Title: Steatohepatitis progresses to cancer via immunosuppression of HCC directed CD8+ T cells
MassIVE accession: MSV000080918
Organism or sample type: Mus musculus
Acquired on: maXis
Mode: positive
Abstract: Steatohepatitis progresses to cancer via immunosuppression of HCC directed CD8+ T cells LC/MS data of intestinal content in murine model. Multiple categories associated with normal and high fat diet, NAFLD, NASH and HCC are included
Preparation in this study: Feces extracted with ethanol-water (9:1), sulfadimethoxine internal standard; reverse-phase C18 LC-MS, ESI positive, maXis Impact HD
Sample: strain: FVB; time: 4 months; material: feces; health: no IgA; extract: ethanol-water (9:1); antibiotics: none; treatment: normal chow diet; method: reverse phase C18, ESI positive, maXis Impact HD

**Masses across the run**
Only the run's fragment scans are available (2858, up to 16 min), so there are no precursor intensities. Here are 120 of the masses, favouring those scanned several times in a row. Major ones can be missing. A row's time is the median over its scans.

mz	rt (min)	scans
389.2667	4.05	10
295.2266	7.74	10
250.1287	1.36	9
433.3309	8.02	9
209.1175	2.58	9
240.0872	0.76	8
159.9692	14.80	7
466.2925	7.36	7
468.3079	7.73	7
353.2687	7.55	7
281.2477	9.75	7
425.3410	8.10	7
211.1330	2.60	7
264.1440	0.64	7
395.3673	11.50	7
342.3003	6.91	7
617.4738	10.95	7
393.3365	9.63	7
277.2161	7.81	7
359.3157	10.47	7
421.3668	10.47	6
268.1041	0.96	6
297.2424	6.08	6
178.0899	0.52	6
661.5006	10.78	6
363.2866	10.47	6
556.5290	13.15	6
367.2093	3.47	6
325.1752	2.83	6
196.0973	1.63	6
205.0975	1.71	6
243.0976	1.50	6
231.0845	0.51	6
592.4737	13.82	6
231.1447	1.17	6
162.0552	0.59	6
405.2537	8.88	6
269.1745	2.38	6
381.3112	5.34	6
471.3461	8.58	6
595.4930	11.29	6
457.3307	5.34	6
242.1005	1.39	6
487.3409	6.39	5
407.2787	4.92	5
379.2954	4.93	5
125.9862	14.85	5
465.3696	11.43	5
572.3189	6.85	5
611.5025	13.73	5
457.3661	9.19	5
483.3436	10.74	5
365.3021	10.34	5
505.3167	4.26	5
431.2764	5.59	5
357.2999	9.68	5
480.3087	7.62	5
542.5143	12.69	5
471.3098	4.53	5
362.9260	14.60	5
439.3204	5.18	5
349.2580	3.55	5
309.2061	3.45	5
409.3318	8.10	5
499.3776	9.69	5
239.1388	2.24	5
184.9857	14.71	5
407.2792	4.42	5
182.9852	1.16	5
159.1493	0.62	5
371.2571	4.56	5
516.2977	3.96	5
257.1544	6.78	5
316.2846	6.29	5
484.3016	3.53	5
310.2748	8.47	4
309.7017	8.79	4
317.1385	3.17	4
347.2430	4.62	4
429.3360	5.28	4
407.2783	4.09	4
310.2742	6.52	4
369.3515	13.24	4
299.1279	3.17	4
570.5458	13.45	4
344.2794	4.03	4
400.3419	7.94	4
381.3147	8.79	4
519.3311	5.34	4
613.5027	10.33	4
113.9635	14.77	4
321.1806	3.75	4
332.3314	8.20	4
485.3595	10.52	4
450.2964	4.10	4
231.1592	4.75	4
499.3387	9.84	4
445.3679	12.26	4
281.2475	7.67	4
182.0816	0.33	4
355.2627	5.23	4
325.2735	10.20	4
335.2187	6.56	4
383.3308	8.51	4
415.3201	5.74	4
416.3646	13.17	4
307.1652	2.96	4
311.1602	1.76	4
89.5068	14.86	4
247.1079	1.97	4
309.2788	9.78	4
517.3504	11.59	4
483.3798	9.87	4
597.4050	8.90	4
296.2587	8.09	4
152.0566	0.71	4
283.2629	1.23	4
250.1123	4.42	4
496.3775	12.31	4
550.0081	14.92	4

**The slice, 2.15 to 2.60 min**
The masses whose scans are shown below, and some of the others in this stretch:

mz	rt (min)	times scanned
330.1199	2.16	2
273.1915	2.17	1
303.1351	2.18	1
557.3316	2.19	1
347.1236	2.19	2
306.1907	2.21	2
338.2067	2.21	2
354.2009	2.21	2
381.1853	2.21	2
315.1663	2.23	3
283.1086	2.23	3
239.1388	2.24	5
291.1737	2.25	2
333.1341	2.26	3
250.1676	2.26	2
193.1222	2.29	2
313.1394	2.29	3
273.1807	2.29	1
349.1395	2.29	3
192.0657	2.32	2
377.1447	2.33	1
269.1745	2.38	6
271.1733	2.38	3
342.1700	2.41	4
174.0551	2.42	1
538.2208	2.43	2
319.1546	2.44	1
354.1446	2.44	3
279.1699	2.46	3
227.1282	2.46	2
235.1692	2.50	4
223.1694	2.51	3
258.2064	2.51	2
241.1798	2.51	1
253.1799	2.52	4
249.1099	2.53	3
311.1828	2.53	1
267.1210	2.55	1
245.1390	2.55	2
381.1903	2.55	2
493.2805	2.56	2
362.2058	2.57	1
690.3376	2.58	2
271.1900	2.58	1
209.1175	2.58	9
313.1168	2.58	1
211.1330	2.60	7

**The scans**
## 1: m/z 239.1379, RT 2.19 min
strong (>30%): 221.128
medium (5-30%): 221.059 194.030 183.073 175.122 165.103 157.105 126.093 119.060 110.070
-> Neutral losses: H2O to 221.128, CH2O2 + H2O to 175.122. Formula candidates: C12H19N2O3+ 0.54. If right, neutral C12H18N2O3, [M+H]+. Under C12H19N2O3+: fragment formulas: 221.128 C12H17N2O2+, 175.122 C11H15N2+, 165.103 C9H13N2O+, 119.060 C7H7N2+. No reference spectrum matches.

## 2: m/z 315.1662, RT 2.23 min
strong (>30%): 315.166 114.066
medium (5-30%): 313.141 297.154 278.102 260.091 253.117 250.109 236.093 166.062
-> Fragments with one fitting formula: 114.066 C4H8N3O+. Formula candidates: C13H23N4O5+ 0.14. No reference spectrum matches.

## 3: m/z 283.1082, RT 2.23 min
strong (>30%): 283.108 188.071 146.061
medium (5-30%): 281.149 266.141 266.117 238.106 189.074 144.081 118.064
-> Tentative composition C16H15N2O3+. (p = 0.66).
Fragment ions: 144.081 C10H10N+ (C6H5NO3 lost); 146.061 C9H8NO+ (C7H7NO2 lost); 188.071 C11H10NO2+ (C5H5NO lost); 283.108 C16H15N2O3+ precursor

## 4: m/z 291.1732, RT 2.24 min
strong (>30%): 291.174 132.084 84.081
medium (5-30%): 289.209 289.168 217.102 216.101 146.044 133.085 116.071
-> Likely formula C13H26N2O3S ([M+H]+, ion C13H27N2O3S+). (p = 0.81).
Fragment ions: 84.081 C5H10N+; 116.071 C5H10NO2+ (C8H17NOS lost); 132.084 C6H14NS+ (C7H13NO3 lost); 291.174 C13H27N2O3S+ precursor

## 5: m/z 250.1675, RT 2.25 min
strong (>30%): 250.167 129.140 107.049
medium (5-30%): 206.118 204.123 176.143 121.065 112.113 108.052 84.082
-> Fragments with one fitting formula: 112.113 C7H14N+. Formula: undetermined. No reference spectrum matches.

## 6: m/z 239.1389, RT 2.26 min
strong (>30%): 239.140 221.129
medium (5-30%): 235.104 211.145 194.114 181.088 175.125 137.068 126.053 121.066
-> Composition C12H19N2O3+; not identified further. (p = 0.92).
Fragment ions: 221.129 C12H17N2O2+ (H2O lost); 239.140 C12H19N2O3+ precursor

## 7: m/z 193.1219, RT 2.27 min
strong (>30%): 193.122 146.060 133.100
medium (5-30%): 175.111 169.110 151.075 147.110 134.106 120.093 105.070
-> Composition C12H17O2+; not identified further.

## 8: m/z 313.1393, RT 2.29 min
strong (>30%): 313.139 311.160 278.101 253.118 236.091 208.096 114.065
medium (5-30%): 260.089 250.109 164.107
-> Tentative composition C14H21N2O6+. This scan alone may not settle the call.

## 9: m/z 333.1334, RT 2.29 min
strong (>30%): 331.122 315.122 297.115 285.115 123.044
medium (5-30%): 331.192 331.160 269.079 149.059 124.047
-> Formula: undetermined. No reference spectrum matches.

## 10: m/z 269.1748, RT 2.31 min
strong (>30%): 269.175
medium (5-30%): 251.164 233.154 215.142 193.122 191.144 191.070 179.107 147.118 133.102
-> Likely formula C15H24O4 ([M+H]+, ion C15H25O4+). (p = 0.95).
Fragment ions: 133.102 C10H13+ (C5H12O4 lost); 147.118 C11H15+ (C4H10O4 lost); 179.107 C11H15O2+ (C4H10O2 lost); 191.144 C13H19O+ (C2H6O3 lost); 193.122 C12H17O2+ (C3H8O2 lost); 215.142 C15H19O+ (3 H2O lost); 233.154 C15H21O2+ (2 H2O lost); 251.164 C15H23O3+ (H2O lost); 269.175 C15H25O4+ precursor

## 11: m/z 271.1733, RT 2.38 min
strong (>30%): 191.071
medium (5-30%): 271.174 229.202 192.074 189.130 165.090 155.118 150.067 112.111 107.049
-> Fragments with one fitting formula: 112.111 C7H14N+. Formula: undetermined. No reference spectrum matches.

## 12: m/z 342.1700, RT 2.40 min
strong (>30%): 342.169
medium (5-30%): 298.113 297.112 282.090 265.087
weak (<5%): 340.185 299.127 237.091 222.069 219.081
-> Composition C20H24NO4+; not identified further. This scan alone may not settle the call. (p = 0.97).
Fragment ions: 237.091 C16H13O2+ (C4H11NO2 lost); 265.087 C17H13O3+; 297.112 C18H17O4+ (C2H7N lost); 299.127 C18H19O4+ (C2H5N lost); 342.169 C20H24NO4+ precursor

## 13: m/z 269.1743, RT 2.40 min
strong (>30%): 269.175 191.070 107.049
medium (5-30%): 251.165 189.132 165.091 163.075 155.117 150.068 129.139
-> Tentative composition C15H25O4+. This scan alone may not settle the call. Some main peaks are unassigned, so the spectrum may be mixed.

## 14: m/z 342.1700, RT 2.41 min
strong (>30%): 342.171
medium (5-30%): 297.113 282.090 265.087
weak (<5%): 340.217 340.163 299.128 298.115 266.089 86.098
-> Composition C20H24NO4+; not identified further. This scan alone may not settle the call. (p = 0.97).
Fragment ions: 265.087 C17H13O3+; 297.113 C18H17O4+ (C2H7N lost); 299.128 C18H19O4+ (C2H5N lost); 342.171 C20H24NO4+ precursor

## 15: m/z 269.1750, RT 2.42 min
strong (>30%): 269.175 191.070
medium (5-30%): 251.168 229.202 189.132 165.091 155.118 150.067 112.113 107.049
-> Tentative composition C15H25O4+. This scan alone may not settle the call. Some main peaks are unassigned, so the spectrum may be mixed.

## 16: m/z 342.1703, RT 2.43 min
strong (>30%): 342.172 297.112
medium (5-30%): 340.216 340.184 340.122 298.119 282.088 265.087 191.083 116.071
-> Composition C20H24NO4+; not identified further.

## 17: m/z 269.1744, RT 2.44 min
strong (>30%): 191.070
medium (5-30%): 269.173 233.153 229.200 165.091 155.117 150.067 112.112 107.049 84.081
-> Neutral losses: 2 H2O to 233.153. Fragments with one fitting formula: 112.112 C7H14N+, 107.049 C7H7O+, 84.081 C5H10N+. Formula: undetermined. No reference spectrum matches.

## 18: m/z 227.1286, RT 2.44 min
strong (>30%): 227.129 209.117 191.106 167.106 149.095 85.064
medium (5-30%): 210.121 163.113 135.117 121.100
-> Neutral losses: C2H4O2 to 167.106, CH2O2 + H2O to 163.113. Fragments with one fitting formula: 135.117 C10H15+. Formula: undetermined. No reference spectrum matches.

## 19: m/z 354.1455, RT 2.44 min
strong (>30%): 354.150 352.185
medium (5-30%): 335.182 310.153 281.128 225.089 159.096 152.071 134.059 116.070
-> Fragments with one fitting formula: 116.070 C5H10NO2+. Formula: undetermined. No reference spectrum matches.

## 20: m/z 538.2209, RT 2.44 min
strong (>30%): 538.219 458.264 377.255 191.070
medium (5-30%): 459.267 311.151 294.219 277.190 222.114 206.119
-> Tentative composition C25H36N3O8S+. This scan alone may not settle the call. (p = 0.71).
Fragment ions: 191.070 C11H11O3+; 277.190 C16H25N2O2+; 294.219 C16H28N3O2+; 377.255 C22H35NO4+•; 458.264 C25H36N3O5+ (SO3 lost); 538.219 C25H36N3O8S+ precursor

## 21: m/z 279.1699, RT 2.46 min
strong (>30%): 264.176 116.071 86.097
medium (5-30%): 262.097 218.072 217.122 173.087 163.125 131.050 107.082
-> Fragments with one fitting formula: 107.082 C3H11N2O2+, 86.097 C5H12N+. Formula: undetermined. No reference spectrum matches.

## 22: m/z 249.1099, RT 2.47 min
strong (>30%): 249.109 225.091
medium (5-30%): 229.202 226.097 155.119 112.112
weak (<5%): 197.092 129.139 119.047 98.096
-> Composition C12H18NaO4+; not identified further. This ion alone may not settle the call.

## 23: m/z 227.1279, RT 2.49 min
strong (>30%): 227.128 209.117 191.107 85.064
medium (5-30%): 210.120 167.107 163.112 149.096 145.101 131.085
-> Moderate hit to 12-hydroxyjasmonic acid, O=C(O)CC1CCC(=O)C1CC=CCCO; C12H18O4 as [M+H]+. The formula is firmer than the structure. Compound class: Fatty Acyls.
Fragment ions: 85.064 C5H9O+ (C7H10O3 lost); 131.085 C10H11+; 145.101 C11H13+; 149.096 C10H13O+ (C2H6O3 lost); 163.112 C11H15O+ (CH2O2 + H2O lost); 167.107 C10H15O2+ (C2H4O2 lost); 191.107 C12H15O2+ (2 H2O lost); 209.117 C12H17O3+ (H2O lost); 227.128 C12H19O4+ precursor

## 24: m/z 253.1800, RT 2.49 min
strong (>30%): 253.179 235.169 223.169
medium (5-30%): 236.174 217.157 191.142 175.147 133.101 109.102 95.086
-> Composition C15H25O3+; not identified further. (p = 1.00).
Fragment ions: 95.086 C7H11+ (C8H14O3 lost); 133.101 C10H13+ (C5H12O3 lost); 223.169 C14H23O2+ (CH2O lost); 235.169 C15H23O2+ (H2O lost); 253.179 C15H25O3+ precursor

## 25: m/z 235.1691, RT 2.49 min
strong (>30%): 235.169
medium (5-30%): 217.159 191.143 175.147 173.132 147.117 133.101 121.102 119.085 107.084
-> Neutral losses: H2O to 217.159, C2H4O2 to 175.147. Fragments with one fitting formula: 173.132 C13H17+, 147.117 C11H15+, 133.101 C10H13+, 119.085 C9H11+. Formula: undetermined. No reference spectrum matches.

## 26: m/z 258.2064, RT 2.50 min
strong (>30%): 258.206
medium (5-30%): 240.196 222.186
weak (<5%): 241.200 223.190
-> Likely formula C14H27NO3 ([M+H]+, ion C14H28NO3+). (p = 0.94).
Chance of each structure for C14H27NO3 [M+H]+: CC1NC(CCCCCCCC(=O)O)CCC1O 21%; other 79%
Fragment ions: 222.186 C14H24NO+ (2 H2O lost); 240.196 C14H26NO2+ (H2O lost); 258.206 C14H28NO3+ precursor

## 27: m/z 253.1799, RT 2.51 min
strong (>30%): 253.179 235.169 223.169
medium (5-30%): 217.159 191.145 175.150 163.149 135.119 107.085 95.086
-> Composition C15H25O3+; not identified further. (p = 1.00).
Fragment ions: 95.086 C7H11+ (C8H14O3 lost); 107.085 C8H11+ (C7H14O3 lost); 163.149 C12H19+ (C3H6O3 lost); 217.159 C15H21O+ (2 H2O lost); 223.169 C14H23O2+ (CH2O lost); 235.169 C15H23O2+ (H2O lost); 253.179 C15H25O3+ precursor

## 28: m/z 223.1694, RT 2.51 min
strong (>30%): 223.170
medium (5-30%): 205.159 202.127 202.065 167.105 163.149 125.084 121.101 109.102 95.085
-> Neutral losses: H2O to 205.159, C2H4O2 to 163.149. Fragments with one fitting formula: 121.101 C9H13+, 95.085 C7H11+. Formula: undetermined. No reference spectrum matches.

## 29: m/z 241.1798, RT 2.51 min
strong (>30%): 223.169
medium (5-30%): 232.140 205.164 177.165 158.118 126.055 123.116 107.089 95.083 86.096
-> Neutral losses: H2O to 223.169. Fragments with one fitting formula: 123.116 C9H15+. Formula: undetermined. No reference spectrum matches.

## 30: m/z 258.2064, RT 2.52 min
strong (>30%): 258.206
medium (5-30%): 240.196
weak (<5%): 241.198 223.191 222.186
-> Likely formula C14H27NO3 ([M+H]+, ion C14H28NO3+). (p = 0.94).
Chance of each structure for C14H27NO3 [M+H]+: CC1NC(CCCCCCCC(=O)O)CCC1O 21%; other 79%
Fragment ions: 222.186 C14H24NO+ (2 H2O lost); 240.196 C14H26NO2+ (H2O lost); 258.206 C14H28NO3+ precursor

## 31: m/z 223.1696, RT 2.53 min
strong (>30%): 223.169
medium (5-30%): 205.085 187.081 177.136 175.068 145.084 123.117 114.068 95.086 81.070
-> Composition C14H23O2+; not identified further.

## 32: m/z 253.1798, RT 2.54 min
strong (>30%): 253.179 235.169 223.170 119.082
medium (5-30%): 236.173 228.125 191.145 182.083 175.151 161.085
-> Composition C15H25O3+; not identified further. (p = 1.00).
Fragment ions: 223.170 C14H23O2+ (CH2O lost); 235.169 C15H23O2+ (H2O lost); 253.179 C15H25O3+ precursor

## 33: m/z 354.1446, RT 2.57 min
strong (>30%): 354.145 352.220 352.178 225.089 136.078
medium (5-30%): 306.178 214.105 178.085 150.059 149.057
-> Formula: undetermined. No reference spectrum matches.

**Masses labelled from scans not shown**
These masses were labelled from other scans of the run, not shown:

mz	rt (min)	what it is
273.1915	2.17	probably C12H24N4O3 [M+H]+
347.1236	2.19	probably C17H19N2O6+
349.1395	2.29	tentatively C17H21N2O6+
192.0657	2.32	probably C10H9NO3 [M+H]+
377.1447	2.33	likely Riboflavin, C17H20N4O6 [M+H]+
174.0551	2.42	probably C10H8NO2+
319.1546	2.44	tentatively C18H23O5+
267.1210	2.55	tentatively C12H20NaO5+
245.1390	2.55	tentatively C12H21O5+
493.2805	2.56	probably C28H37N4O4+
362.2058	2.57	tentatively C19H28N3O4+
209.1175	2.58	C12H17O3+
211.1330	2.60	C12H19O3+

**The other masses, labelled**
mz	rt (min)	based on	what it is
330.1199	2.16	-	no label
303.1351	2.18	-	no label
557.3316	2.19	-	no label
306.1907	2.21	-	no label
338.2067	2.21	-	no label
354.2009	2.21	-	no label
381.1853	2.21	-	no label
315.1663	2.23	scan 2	no label
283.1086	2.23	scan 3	tentatively C16H15N2O3+
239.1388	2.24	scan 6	C12H19N2O3+
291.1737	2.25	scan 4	probably C13H26N2O3S [M+H]+
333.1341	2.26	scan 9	no label
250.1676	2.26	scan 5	no label
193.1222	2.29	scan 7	probably C12H17O2+
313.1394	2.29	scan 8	tentatively C14H21N2O6+
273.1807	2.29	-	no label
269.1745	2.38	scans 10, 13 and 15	probably C15H24O4 [M+H]+
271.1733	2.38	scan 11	no label
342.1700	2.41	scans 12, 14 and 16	probably C20H24NO4+
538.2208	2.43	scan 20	tentatively C25H36N3O8S+
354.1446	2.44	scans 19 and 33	no label
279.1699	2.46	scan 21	no label
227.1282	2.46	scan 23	tentatively 12-hydroxyjasmonic acid or an isomer, C12H18O4 [M+H]+
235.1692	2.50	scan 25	no label
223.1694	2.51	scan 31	probably C14H23O2+
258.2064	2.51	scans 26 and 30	probably C14H27NO3 [M+H]+
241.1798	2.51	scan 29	no label
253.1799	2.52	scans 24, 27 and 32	C15H25O3+
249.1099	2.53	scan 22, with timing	probably [M+Na]+ of the molecule that gives 227.1282 (tentatively 12-hydroxyjasmonic acid or an isomer)
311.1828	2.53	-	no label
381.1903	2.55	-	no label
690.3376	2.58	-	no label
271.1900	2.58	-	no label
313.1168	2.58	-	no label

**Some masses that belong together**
- At 2.46 min, 2 masses probably come from one molecule, tentatively 12-hydroxyjasmonic acid or an isomer (C12H18O4): 227.1282 [M+H]+ and 249.1099 [M+Na]+.